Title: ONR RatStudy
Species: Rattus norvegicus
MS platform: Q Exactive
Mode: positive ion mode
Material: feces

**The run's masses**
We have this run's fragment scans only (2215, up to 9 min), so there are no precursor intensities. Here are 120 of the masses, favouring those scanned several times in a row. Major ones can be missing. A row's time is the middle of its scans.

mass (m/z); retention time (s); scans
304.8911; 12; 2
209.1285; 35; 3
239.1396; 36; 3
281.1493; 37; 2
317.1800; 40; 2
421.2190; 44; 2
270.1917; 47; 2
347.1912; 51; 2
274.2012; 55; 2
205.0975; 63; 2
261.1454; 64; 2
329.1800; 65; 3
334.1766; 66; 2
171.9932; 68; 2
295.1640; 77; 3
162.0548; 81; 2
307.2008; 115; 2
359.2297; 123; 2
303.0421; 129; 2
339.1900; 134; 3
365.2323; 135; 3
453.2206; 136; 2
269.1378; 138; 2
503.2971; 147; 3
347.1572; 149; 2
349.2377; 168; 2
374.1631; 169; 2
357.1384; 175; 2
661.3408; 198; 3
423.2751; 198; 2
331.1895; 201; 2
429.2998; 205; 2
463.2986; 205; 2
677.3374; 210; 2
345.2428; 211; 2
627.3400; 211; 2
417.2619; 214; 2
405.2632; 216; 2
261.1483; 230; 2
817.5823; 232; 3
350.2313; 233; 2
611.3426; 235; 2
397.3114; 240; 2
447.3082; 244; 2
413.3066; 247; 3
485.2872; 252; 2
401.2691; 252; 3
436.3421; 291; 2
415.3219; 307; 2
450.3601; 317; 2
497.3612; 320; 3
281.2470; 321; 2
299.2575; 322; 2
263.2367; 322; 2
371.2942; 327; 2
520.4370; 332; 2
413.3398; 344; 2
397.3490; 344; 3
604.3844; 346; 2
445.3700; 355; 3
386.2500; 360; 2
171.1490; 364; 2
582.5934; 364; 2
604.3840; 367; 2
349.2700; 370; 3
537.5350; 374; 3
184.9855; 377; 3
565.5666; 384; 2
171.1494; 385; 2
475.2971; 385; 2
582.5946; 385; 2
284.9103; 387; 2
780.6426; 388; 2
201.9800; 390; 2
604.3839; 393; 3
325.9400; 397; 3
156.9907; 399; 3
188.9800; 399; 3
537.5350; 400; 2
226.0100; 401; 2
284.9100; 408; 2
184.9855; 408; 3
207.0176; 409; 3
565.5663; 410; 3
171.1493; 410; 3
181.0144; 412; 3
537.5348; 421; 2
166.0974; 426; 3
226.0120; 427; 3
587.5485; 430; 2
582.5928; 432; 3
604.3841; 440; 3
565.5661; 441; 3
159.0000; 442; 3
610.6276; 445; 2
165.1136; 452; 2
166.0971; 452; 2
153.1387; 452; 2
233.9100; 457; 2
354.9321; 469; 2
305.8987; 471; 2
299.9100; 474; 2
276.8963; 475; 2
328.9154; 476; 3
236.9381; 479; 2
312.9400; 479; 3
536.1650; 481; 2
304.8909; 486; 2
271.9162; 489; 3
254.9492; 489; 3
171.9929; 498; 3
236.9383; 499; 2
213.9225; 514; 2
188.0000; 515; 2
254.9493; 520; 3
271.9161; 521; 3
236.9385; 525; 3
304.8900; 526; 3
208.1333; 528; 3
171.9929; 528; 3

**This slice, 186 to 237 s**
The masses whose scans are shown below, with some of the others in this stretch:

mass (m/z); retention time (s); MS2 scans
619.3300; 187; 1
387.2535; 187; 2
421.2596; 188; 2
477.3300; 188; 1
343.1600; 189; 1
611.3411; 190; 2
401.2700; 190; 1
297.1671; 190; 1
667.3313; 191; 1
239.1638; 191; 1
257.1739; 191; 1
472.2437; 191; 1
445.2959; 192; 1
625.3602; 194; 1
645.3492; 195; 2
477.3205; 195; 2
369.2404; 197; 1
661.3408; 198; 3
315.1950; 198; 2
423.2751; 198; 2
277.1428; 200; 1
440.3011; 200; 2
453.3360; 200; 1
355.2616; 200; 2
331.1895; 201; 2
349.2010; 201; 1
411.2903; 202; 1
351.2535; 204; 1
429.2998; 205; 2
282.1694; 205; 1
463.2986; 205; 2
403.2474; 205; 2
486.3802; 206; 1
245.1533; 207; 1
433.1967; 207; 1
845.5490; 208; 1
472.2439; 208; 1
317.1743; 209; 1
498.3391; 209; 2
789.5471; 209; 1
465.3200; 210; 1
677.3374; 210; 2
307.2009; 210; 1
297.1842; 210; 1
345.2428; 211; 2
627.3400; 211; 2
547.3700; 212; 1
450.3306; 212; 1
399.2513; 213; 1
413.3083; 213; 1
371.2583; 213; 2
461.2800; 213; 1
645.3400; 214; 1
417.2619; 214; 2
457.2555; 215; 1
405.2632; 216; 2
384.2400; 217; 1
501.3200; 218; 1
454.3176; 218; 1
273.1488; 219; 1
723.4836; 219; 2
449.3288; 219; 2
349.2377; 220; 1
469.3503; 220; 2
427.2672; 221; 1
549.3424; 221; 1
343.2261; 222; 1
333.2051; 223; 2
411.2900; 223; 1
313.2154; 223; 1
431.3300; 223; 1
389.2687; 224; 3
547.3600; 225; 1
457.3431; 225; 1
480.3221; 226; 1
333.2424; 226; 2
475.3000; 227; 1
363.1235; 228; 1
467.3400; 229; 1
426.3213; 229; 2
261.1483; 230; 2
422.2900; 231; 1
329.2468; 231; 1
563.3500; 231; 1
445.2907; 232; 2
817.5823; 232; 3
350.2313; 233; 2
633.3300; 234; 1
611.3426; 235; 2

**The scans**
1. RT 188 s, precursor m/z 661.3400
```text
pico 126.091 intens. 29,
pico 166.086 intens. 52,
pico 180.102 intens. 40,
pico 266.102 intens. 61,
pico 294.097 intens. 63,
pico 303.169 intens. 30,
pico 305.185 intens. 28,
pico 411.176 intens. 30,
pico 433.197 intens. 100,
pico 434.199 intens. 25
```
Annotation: Ion formula probably C33H49N4O10+. Confidence 0.52.
Peak assignments:
  433.197 C22H29N2O7+
  411.176 C19H27N2O8+
  305.185 C17H25N2O3+
  303.169 C17H23N2O3+
  294.097 C14H16NO6+
  266.102 C13H16NO5+
  180.102 C10H14NO2+
  166.086 C9H12NO2+
  126.091 C7H12NO+

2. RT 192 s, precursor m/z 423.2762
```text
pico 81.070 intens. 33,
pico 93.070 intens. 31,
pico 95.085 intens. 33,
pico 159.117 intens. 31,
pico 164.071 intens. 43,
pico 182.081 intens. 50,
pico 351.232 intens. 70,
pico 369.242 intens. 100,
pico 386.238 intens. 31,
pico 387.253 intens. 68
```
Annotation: Ion formula probably C24H39O6+. Confidence 0.53.
Peak assignments:
  387.253 C24H35O4+ loss of 2 H2O
  369.242 C24H33O3+ loss of 3 H2O
  351.232 C24H31O2+
  159.117 C12H15+
  95.085 C7H11+
  93.070 C7H9+
  81.070 C6H9+

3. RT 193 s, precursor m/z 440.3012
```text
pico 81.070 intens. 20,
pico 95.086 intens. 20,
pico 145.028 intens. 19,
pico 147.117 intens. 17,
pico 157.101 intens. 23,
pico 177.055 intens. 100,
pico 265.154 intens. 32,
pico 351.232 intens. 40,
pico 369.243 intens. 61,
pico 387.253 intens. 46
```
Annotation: Likely formula C24H38O6 ([M+NH4]+, ion C24H42NO6+). This scan alone may not settle the call. Confidence 0.84.
Peak assignments:
  387.253 C24H35O4+ loss of 2 H2O + NH3
  369.243 C24H33O3+
  351.232 C24H31O2+
  177.055 C10H9O3+
  157.101 C12H13+
  147.117 C11H15+
  145.028 C9H5O2+
  95.086 C7H11+
  81.070 C6H9+

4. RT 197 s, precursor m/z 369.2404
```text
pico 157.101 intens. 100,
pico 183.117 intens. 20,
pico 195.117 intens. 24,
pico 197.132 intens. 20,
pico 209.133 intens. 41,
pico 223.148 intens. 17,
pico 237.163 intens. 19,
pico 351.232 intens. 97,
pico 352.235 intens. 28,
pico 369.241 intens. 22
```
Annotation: Composition C24H33O3+; not identified further. Confidence 1.00.
Peak assignments:
  369.241 C24H33O3+ (precursor)
  351.232 C24H31O2+ loss of H2O
  237.163 C18H21+ loss of C6H12O3
  223.148 C17H19+ loss of C7H14O3
  209.133 C16H17+ loss of C8H16O3
  197.132 C15H17+ loss of C9H16O3
  195.117 C15H15+ loss of C9H18O3
  183.117 C14H15+ loss of C10H18O3
  157.101 C12H13+

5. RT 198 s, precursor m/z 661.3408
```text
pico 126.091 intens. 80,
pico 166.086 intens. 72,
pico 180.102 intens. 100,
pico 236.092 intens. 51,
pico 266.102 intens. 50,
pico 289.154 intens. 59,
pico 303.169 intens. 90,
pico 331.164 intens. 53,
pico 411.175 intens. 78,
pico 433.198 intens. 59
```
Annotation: Ion formula probably C33H49N4O10+. Confidence 0.70.
Peak assignments:
  433.198 C22H29N2O7+
  411.175 C19H27N2O8+
  331.164 C18H23N2O4+
  303.169 C17H23N2O3+
  289.154 C16H21N2O3+
  266.102 C13H16NO5+
  236.092 C12H14NO4+
  180.102 C10H14NO2+
  166.086 C9H12NO2+
  126.091 C7H12NO+

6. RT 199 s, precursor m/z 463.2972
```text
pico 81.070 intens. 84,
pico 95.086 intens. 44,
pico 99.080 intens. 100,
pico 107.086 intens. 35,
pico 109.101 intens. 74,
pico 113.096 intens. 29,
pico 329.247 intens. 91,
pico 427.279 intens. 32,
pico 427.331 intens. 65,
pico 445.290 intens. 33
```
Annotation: Tentative formulas, best first: C26H43N2O3S+, score 0.13. Low-mass fragments fit 109.101 C8H13+, 107.086 C8H11+, 95.086 C7H11+, 81.070 C6H9+.

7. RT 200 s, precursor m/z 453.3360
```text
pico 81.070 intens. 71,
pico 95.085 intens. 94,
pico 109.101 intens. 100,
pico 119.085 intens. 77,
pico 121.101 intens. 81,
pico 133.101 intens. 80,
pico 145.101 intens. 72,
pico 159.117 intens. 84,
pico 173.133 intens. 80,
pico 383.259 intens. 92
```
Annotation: Composition C30H45O3+; not identified further. Confidence 0.97.
Peak assignments:
  383.259 C25H35O3+ loss of C5H10
  173.133 C13H17+
  159.117 C12H15+
  145.101 C11H13+
  133.101 C10H13+
  119.085 C9H11+
  109.101 C8H13+
  95.085 C7H11+
  81.070 C6H9+

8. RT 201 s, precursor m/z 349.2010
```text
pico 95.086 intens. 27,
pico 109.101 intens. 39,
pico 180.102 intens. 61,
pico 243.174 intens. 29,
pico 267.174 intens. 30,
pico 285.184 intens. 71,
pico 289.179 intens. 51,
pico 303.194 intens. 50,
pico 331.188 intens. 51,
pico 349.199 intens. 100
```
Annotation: Likely formula C20H28O5 ([M+H]+, ion C20H29O5+). Confidence 0.83.
Peak assignments:
  349.199 C20H29O5+ (precursor)
  303.194 C19H27O3+ loss of CH2O2
  289.179 C18H25O3+ loss of C2H4O2
  285.184 C19H25O2+ loss of CH2O2 + H2O
  267.174 C19H23O+
  243.174 C17H23O+ loss of C3H6O4
  109.101 C8H13+
  95.086 C7H11+

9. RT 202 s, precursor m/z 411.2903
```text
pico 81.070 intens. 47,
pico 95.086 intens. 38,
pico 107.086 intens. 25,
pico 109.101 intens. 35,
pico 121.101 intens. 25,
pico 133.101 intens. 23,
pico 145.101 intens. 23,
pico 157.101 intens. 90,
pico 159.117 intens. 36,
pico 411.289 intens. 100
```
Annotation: Level 3: related to the [M+H-H2O]+ ion of Iloprost, CC#CCC(C)C(O)C=CC1C(O)CC2CC(=CCCCC(=O)O)CC21, with +C5H8 (+68.0626 Da). (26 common, 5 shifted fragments) That gives C27H39O3+. Treat the relationship as a lead only.
Peak assignments:
  411.289 C27H39O3+ (precursor)
  159.117 C12H15+
  157.101 C12H13+
  145.101 C11H13+
  133.101 C10H13+
  109.101 C8H13+
  107.086 C8H11+
  95.086 C7H11+
  81.070 C6H9+

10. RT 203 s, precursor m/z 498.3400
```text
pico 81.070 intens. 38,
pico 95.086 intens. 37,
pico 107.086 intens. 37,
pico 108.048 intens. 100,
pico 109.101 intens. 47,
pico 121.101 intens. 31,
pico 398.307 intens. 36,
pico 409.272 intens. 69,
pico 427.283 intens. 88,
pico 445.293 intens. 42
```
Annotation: Ion formula probably C27H48NO7+. This scan alone may not settle the call. Confidence 0.64.
Peak assignments:
  445.293 C27H41O5+ loss of 2 H2O + NH3
  427.283 C27H39O4+
  409.272 C27H37O3+
  398.307 C26H40NO2+
  109.101 C8H13+
  107.086 C8H11+
  95.086 C7H11+
  81.070 C6H9+

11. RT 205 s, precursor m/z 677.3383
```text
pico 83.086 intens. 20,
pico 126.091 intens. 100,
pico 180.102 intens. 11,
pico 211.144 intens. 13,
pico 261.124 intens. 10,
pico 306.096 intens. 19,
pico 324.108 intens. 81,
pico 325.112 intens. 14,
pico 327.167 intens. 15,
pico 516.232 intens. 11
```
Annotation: Tentative formulas, best first: C33H49N4O11+, score 0.13. Low-mass fragments fit 83.086 C6H11+.

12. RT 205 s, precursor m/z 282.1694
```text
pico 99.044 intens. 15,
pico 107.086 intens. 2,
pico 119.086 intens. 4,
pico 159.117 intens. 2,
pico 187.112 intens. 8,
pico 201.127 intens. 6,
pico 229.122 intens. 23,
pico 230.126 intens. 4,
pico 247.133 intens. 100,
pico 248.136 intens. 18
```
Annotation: Level 3: related to the [M+NH4]+ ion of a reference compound, C=CC(C)(O)CCC=C(C)C1CC=C(C)C(=O)O1, with +O -H2 (+13.9793 Da). 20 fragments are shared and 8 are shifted. That gives C15H20O4 ([M+NH4]+). The link is tentative.
Peak assignments:
  247.133 C15H19O3+ loss of H2O + NH3
  229.122 C15H17O2+ loss of 2 H2O + NH3
  201.127 C14H17O+
  187.112 C13H15O+
  159.117 C12H15+ loss of C3H9NO4
  119.086 C9H11+ loss of C6H13NO4
  107.086 C8H11+ loss of C7H13NO4
  99.044 C5H7O2+ loss of C10H17NO2

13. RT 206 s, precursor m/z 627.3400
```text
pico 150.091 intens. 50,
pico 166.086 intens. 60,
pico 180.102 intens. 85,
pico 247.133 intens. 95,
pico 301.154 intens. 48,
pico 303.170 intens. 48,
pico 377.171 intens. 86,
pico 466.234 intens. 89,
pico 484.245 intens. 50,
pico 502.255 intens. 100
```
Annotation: Likely formula C33H46N4O8 ([M+H]+, ion C33H47N4O8+). This scan alone may not settle the call. Confidence 0.88.
Peak assignments:
  502.255 C26H36N3O7+ loss of C7H11NO
  484.245 C26H34N3O6+ loss of C7H13NO2
  466.234 C26H32N3O5+ loss of C7H15NO3
  377.171 C19H25N2O6+
  303.170 C17H23N2O3+
  301.154 C17H21N2O3+
  247.133 C15H19O3+
  180.102 C10H14NO2+
  166.086 C9H12NO2+
  150.091 C9H12NO+

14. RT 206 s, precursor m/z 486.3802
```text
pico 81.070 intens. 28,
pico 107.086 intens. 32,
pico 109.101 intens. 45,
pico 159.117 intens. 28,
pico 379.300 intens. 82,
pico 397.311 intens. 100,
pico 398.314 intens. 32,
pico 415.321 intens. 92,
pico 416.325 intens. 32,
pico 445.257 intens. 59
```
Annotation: Likely formula C27H48O6 ([M+NH4]+, ion C27H52NO6+). Confidence 0.97.
Peak assignments:
  415.321 C27H43O3+
  397.311 C27H41O2+
  159.117 C12H15+
  109.101 C8H13+
  107.086 C8H11+
  81.070 C6H9+

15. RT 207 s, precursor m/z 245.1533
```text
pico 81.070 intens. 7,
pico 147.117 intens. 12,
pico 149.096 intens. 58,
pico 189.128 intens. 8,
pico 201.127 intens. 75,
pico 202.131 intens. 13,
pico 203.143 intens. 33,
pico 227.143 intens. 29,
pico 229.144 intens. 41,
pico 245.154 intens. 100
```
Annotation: Composition C16H21O2+; not identified further. Confidence 1.00.
Peak assignments:
  245.154 C16H21O2+ (precursor)
  227.143 C16H19O+ loss of H2O
  203.143 C14H19O+ loss of C2H2O
  201.127 C14H17O+ loss of C2H4O
  189.128 C13H17O+ loss of C3H4O
  149.096 C10H13O+ loss of C6H8O
  147.117 C11H15+ loss of C5H6O2
  81.070 C6H9+ loss of C10H12O2

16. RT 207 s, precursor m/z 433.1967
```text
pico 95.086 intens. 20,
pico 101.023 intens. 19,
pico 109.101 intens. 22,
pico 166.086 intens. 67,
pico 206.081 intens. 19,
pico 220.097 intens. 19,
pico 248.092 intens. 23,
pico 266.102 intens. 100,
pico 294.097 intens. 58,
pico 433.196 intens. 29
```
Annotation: Composition C22H29N2O7+; not identified further. Confidence 0.92.
Peak assignments:
  433.196 C22H29N2O7+ (precursor)
  294.097 C14H16NO6+ loss of C8H13NO
  266.102 C13H16NO5+ loss of C9H13NO2
  248.092 C13H14NO4+ loss of C9H15NO3
  220.097 C12H14NO3+
  206.081 C11H12NO3+
  166.086 C9H12NO2+
  109.101 C8H13+
  101.023 C4H5O3+
  95.086 C7H11+

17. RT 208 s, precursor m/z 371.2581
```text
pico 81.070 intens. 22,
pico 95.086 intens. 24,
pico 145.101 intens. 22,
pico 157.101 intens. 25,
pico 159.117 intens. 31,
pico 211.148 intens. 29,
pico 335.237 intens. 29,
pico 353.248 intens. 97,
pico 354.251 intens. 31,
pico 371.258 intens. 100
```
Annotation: Composition C24H35O3+; not identified further. Confidence 1.00. Likely class: Steroids and steroid derivatives.
Peak assignments:
  371.258 C24H35O3+ (precursor)
  353.248 C24H33O2+ loss of H2O
  335.237 C24H31O+ loss of 2 H2O
  211.148 C16H19+ loss of C8H16O3
  159.117 C12H15+
  157.101 C12H13+
  145.101 C11H13+
  95.086 C7H11+
  81.070 C6H9+

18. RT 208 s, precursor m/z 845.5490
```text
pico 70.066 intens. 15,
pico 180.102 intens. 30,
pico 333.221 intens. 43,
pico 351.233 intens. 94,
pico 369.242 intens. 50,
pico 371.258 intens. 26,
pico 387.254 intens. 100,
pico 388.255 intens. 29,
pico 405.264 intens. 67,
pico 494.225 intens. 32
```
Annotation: Low-mass fragments fit 70.066 C4H8N+.

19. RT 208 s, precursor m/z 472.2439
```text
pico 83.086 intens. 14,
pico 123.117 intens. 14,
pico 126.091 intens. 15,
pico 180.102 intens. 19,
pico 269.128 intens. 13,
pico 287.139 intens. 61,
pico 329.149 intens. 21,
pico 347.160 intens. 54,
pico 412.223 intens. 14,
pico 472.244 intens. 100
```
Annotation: Ion formula probably C25H34N3O6+. Confidence 0.59.
Peak assignments:
  472.244 C25H34N3O6+ (precursor)
  412.223 C23H30N3O4+ loss of C2H4O2
  347.160 C18H23N2O5+ loss of C7H11NO
  329.149 C18H21N2O4+ loss of C7H13NO2
  287.139 C16H19N2O3+ loss of C9H15NO3
  269.128 C16H17N2O2+
  180.102 C10H14NO2+
  126.091 C7H12NO+
  123.117 C9H15+
  83.086 C6H11+

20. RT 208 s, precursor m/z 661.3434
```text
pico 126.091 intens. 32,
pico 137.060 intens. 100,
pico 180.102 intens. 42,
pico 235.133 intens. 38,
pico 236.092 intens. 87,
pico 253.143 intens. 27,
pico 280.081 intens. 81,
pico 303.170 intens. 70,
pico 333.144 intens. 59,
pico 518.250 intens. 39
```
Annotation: Ion formula probably C33H49N4O10+. Confidence 0.70.
Peak assignments:
  518.250 C26H36N3O8+ loss of C7H13NO2
  333.144 C17H21N2O5+
  303.170 C17H23N2O3+
  280.081 C13H14NO6+
  236.092 C12H14NO4+
  235.133 C14H19O3+
  180.102 C10H14NO2+
  137.060 C8H9O2+
  126.091 C7H12NO+

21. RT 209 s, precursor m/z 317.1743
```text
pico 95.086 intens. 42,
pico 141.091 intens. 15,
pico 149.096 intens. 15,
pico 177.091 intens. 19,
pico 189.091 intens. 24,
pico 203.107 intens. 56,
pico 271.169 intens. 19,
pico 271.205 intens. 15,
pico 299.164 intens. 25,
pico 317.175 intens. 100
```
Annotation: Composition C19H25O4+; not identified further. Confidence 0.92.
Peak assignments:
  317.175 C19H25O4+ (precursor)
  299.164 C19H23O3+ loss of H2O
  271.169 C18H23O2+ loss of CH2O2
  203.107 C13H15O2+ loss of C6H10O2
  189.091 C12H13O2+ loss of C7H12O2
  177.091 C11H13O2+ loss of C8H12O2
  149.096 C10H13O+ loss of C9H12O3
  141.091 C8H13O2+ loss of C11H12O2
  95.086 C7H11+

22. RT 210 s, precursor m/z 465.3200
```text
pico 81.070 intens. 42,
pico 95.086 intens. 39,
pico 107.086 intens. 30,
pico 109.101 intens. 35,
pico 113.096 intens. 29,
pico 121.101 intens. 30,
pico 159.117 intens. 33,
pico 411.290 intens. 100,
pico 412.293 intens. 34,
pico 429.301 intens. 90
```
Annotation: Likely formula C27H44O6 ([M+H]+, ion C27H45O6+). Confidence 0.70.
Peak assignments:
  429.301 C27H41O4+ loss of 2 H2O
  411.290 C27H39O3+ loss of 3 H2O
  159.117 C12H15+
  113.096 C7H13O+
  109.101 C8H13+
  107.086 C8H11+
  95.086 C7H11+
  81.070 C6H9+
Chance of each structure for C27H44O6 [M+H]+:
  Ecdysone, CC(C(O)CCC(C)(C)O)C1CCC2(O)C3=CC(=O)C4CC(O)C(O)CC4(C)C3CCC12C, p=0.11
  2-Deoxy-20-hydroxyecdysone, CC(C)(O)CCC(O)C(C)(O)C1CCC2(O)C3=CC(=O)C4CC(O)CCC4(C)C3CCC12C, p=0.04
  other, p=0.85

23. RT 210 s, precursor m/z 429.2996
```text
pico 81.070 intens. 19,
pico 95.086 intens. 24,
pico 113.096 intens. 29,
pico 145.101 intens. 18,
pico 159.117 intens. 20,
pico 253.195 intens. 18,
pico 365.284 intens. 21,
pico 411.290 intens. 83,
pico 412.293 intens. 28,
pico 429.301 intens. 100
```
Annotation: Composition C27H41O4+; not identified further. Confidence 1.00.
Peak assignments:
  429.301 C27H41O4+ (precursor)
  411.290 C27H39O3+ loss of H2O
  365.284 C26H37O+ loss of CH2O2 + H2O
  253.195 C19H25+ loss of C8H16O4
  159.117 C12H15+
  145.101 C11H13+
  113.096 C7H13O+
  95.086 C7H11+
  81.070 C6H9+

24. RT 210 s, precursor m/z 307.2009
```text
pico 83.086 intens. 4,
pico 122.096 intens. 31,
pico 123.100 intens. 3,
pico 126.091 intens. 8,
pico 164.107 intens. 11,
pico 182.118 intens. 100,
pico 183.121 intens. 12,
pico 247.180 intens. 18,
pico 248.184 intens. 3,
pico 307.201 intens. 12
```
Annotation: Ion formula probably C17H27N2O3+. Confidence 0.51.
Peak assignments:
  307.201 C17H27N2O3+ (precursor)
  247.180 C15H23N2O+ loss of C2H4O2
  182.118 C10H16NO2+ loss of C7H11NO
  164.107 C10H14NO+ loss of C7H13NO2
  126.091 C7H12NO+ loss of C10H15NO2
  122.096 C8H12N+ loss of C9H15NO3
  83.086 C6H11+

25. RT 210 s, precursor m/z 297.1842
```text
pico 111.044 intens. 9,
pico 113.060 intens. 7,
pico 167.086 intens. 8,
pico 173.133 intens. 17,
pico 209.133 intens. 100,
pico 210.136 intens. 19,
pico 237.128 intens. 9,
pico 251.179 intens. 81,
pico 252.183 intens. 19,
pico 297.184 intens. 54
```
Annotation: Composition C20H25O2+; not identified further. Confidence 1.00.
Peak assignments:
  297.184 C20H25O2+ (precursor)
  251.179 C19H23+ loss of CH2O2
  237.128 C17H17O+ loss of C3H8O
  209.133 C16H17+ loss of C4H8O2
  173.133 C13H17+ loss of C7H8O2
  167.086 C13H11+ loss of C7H14O2
  113.060 C6H9O2+ loss of C14H16
  111.044 C6H7O2+ loss of C14H18

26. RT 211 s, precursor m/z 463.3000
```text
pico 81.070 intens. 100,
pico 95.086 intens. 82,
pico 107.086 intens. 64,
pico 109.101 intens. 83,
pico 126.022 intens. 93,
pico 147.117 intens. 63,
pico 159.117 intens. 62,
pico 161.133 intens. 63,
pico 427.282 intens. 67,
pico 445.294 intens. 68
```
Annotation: Low-mass fragments fit 161.133 C12H17+, 159.117 C12H15+, 147.117 C11H15+, 109.101 C8H13+, 107.086 C8H11+, 95.086 C7H11+, 81.070 C6H9+.

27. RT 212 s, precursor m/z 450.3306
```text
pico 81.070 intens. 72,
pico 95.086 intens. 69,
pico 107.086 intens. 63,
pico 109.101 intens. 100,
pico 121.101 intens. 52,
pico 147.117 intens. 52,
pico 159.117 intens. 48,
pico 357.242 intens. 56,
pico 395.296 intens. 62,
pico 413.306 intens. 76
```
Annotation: Composition C27H45O5+; not identified further. The selected precursor is its M+1 isotope peak. Confidence 0.97.

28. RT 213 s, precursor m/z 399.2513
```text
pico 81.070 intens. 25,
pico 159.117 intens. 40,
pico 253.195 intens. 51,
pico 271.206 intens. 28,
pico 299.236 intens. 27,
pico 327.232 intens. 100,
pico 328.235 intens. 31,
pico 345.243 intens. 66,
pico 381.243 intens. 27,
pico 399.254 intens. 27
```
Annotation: Ion formula probably C25H35O4+. Confidence 0.78.
Peak assignments:
  399.254 C25H35O4+ (precursor)
  381.243 C25H33O3+ loss of H2O
  345.243 C22H33O3+ loss of C3H2O
  327.232 C22H31O2+ loss of C3H4O2
  299.236 C21H31O+ loss of C4H4O3
  271.206 C19H27O+ loss of C6H8O3
  253.195 C19H25+ loss of C6H10O4
  159.117 C12H15+
  81.070 C6H9+

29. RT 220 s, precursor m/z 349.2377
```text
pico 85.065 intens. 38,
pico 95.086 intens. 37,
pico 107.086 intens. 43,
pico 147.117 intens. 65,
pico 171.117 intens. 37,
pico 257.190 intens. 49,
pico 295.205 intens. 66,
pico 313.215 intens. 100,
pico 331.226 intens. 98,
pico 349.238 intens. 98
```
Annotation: [M+H]+ of C21H32O4; a weak lead is Alfadolone, CC12CC(=O)C3C(CCC4CC(O)CCC43C)C1CCC2C(=O)CO or something close to it. Confidence 0.66.
Peak assignments:
  349.238 C21H33O4+ (precursor)
  331.226 C21H31O3+ loss of H2O
  313.215 C21H29O2+ loss of 2 H2O
  295.205 C21H27O+ loss of 3 H2O
  257.190 C18H25O+ loss of C3H8O3
  171.117 C13H15+ loss of C8H18O4
  147.117 C11H15+
  107.086 C8H11+
  95.086 C7H11+
  85.065 C5H9O+
Chance of each structure for C21H32O4 [M+H]+:
  Alfadolone, CC12CC(=O)C3C(CCC4CC(O)CCC43C)C1CCC2C(=O)CO, p=0.45
  CC(=O)C1(O)CCC2C3CCC4CC(O)CCC4(C)C3C(=O)CC21C, p=0.20
  CC(=O)C1CCC2C3CCC4CC(O)C(O)CC4(C)C3C(=O)CC12C, p=0.07
  other, p=0.28

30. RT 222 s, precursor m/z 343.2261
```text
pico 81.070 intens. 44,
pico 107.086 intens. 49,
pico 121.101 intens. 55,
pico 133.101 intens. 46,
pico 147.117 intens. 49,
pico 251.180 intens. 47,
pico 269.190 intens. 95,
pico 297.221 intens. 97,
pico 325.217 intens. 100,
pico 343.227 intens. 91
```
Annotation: Composition C22H31O3+; not identified further. Confidence 0.99.
Peak assignments:
  343.227 C22H31O3+ (precursor)
  325.217 C22H29O2+ loss of H2O
  297.221 C21H29O+ loss of CH2O2
  269.190 C19H25O+ loss of C3H6O2
  251.180 C19H23+ loss of C3H8O3
  147.117 C11H15+ loss of C11H16O3
  133.101 C10H13+
  107.086 C8H11+
  81.070 C6H9+

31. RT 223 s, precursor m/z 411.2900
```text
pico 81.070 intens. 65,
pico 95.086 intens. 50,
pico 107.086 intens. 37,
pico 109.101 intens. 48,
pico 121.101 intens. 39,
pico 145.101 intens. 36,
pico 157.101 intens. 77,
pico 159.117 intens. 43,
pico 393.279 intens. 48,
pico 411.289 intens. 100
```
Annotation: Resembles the [M+H-H2O]+ spectrum of Iloprost (CC#CCC(C)C(O)C=CC1C(O)CC2CC(=CCCCC(=O)O)CC21, m/z 343.2268); the precursor differs by +C5H8. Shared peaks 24, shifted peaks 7. Ion formula C27H39O3+. The scaffold is a hypothesis.
Peak assignments:
  411.289 C27H39O3+ (precursor)
  393.279 C27H37O2+ loss of H2O
  159.117 C12H15+
  157.101 C12H13+
  145.101 C11H13+
  109.101 C8H13+
  107.086 C8H11+
  95.086 C7H11+
  81.070 C6H9+

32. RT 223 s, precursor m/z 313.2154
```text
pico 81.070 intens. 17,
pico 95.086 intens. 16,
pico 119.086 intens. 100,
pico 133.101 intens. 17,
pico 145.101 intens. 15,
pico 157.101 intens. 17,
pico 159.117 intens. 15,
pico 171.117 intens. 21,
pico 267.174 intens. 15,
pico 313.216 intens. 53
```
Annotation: Comes out with scan 29, and together they fit one molecule, C21H32O4, as [M+H]+ there and [M+H-2H2O]+ here. The ion is then C21H29O2+.
Peak assignments:
  313.216 C21H29O2+ (precursor)
  267.174 C19H23O+ loss of C2H6O
  171.117 C13H15+ loss of C8H14O2
  159.117 C12H15+ loss of C9H14O2
  157.101 C12H13+ loss of C9H16O2
  145.101 C11H13+ loss of C10H16O2
  133.101 C10H13+ loss of C11H16O2
  119.086 C9H11+ loss of C12H18O2
  95.086 C7H11+
  81.070 C6H9+

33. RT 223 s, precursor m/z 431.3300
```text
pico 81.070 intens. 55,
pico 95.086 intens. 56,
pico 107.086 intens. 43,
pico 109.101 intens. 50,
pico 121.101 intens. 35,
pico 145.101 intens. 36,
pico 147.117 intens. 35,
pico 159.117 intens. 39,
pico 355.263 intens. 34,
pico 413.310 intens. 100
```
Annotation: Low-mass fragments fit 159.117 C12H15+, 147.117 C11H15+, 145.101 C11H13+, 109.101 C8H13+, 107.086 C8H11+, 95.086 C7H11+, 81.070 C6H9+.

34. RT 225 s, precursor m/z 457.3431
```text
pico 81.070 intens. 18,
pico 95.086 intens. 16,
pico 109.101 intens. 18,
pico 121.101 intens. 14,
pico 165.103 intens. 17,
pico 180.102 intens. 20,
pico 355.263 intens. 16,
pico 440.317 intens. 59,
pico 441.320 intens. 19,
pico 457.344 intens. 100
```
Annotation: Composition C28H45N2O3+; not identified further. Confidence 0.96.
Peak assignments:
  457.344 C28H45N2O3+ (precursor)
  440.317 C28H42NO3+ loss of NH3
  355.263 C24H35O2+ loss of C4H10N2O
  180.102 C10H14NO2+
  165.103 C9H13N2O+
  109.101 C8H13+
  95.086 C7H11+
  81.070 C6H9+

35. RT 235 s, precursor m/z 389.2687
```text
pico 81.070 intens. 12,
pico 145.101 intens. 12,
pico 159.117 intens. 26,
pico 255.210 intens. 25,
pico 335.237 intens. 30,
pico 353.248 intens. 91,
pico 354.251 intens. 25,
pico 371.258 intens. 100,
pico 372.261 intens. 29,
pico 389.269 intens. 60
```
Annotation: Composition C24H37O4+; not identified further. This scan alone may not settle the call. Confidence 0.97.
Peak assignments:
  389.269 C24H37O4+ (precursor)
  371.258 C24H35O3+ loss of H2O
  353.248 C24H33O2+ loss of 2 H2O
  335.237 C24H31O+ loss of 3 H2O
  255.210 C19H27+ loss of C5H10O4
  159.117 C12H15+
  145.101 C11H13+
  81.070 C6H9+

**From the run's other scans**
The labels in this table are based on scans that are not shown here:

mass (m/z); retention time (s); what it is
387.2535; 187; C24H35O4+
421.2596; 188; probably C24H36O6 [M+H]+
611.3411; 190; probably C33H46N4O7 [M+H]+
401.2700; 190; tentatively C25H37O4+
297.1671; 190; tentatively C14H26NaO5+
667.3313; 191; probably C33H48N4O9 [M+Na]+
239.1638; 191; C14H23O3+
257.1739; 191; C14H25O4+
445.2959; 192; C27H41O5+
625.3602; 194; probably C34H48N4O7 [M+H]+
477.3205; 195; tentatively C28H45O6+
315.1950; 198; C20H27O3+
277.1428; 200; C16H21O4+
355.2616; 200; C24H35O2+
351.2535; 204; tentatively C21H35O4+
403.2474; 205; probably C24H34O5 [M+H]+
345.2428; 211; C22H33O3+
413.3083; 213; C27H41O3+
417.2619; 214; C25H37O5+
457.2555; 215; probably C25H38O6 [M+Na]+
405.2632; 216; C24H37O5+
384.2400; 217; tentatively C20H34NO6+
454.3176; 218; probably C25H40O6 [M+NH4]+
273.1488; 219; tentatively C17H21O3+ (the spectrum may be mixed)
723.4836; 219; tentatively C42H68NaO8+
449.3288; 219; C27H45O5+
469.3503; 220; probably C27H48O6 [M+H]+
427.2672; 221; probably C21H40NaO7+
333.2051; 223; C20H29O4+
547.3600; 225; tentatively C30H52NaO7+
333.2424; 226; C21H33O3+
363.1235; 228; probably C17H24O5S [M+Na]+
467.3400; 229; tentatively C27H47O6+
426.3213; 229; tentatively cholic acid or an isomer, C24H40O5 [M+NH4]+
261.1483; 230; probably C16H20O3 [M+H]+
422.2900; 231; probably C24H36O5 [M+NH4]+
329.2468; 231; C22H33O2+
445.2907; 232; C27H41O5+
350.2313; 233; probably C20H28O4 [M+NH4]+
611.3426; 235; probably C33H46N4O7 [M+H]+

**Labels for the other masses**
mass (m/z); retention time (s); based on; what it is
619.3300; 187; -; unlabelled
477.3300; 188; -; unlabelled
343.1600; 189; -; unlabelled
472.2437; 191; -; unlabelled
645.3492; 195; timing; probably [M+H]+ of the molecule that gives 667.3313 (C33H48N4O9)
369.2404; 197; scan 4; C24H33O3+
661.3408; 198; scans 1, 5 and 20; tentatively C33H49N4O10+
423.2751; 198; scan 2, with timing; probably [M+H]+ of the molecule that gives 440.3011 (C24H38O6)
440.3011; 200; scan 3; probably C24H38O6 [M+NH4]+
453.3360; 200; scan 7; C30H45O3+
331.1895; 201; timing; probably [M+H-H2O]+ of the molecule that gives 349.2010 (C20H28O5)
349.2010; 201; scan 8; probably C20H28O5 [M+H]+
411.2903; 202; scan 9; C27H39O3+
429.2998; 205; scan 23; C27H41O4+
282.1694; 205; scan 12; probably C15H20O4 [M+NH4]+
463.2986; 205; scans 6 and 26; unlabelled
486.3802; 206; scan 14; probably C27H48O6 [M+NH4]+
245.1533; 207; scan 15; C16H21O2+
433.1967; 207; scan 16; C22H29N2O7+
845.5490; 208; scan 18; unlabelled
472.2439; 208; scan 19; tentatively C25H34N3O6+
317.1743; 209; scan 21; C19H25O4+
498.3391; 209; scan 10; tentatively C27H48NO7+
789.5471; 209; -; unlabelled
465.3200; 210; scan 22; probably C27H44O6 [M+H]+
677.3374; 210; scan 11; unlabelled
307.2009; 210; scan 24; tentatively C17H27N2O3+
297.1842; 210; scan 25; C20H25O2+
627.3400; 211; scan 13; probably C33H46N4O8 [M+H]+
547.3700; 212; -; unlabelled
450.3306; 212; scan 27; perhaps an isotope peak of C27H45O5+
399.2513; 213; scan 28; tentatively C25H35O4+
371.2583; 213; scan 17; C24H35O3+
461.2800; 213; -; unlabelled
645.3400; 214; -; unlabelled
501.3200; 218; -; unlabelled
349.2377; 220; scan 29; tentatively Alfadolone or an isomer, C21H32O4 [M+H]+
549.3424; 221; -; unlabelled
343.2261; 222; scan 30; C22H31O3+
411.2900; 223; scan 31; C27H39O3+
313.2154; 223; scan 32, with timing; probably [M+H-2H2O]+ of the molecule that gives 349.2377 (tentatively Alfadolone or an isomer)
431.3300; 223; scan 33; unlabelled
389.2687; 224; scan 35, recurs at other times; probably C24H37O4+ (perhaps background, or a peak's tail)
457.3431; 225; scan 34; C28H45N2O3+
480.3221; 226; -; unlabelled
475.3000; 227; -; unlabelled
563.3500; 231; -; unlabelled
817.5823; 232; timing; probably [2M+H]+ of the molecule that gives 426.3213 (tentatively cholic acid or an isomer)
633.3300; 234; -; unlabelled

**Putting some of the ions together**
- At 191 s, 2 masses probably come from one molecule, C33H48N4O9: 667.3313 [M+Na]+ and 645.3492 [M+H]+.
- At 200 s, 2 masses probably come from one molecule, C24H38O6: 440.3011 [M+NH4]+ and 423.2751 [M+H]+.
- At 201 s, 2 masses probably come from one molecule, C20H28O5: 349.2010 [M+H]+ and 331.1895 [M+H-H2O]+.
- At 220 s, 2 masses probably come from one molecule, tentatively Alfadolone or an isomer (C21H32O4): 349.2377 [M+H]+ and 313.2154 [M+H-2H2O]+.
- At 229 s, 2 masses probably come from one molecule, tentatively cholic acid or an isomer (C24H40O5): 426.3213 [M+NH4]+ and 817.5823 [2M+H]+.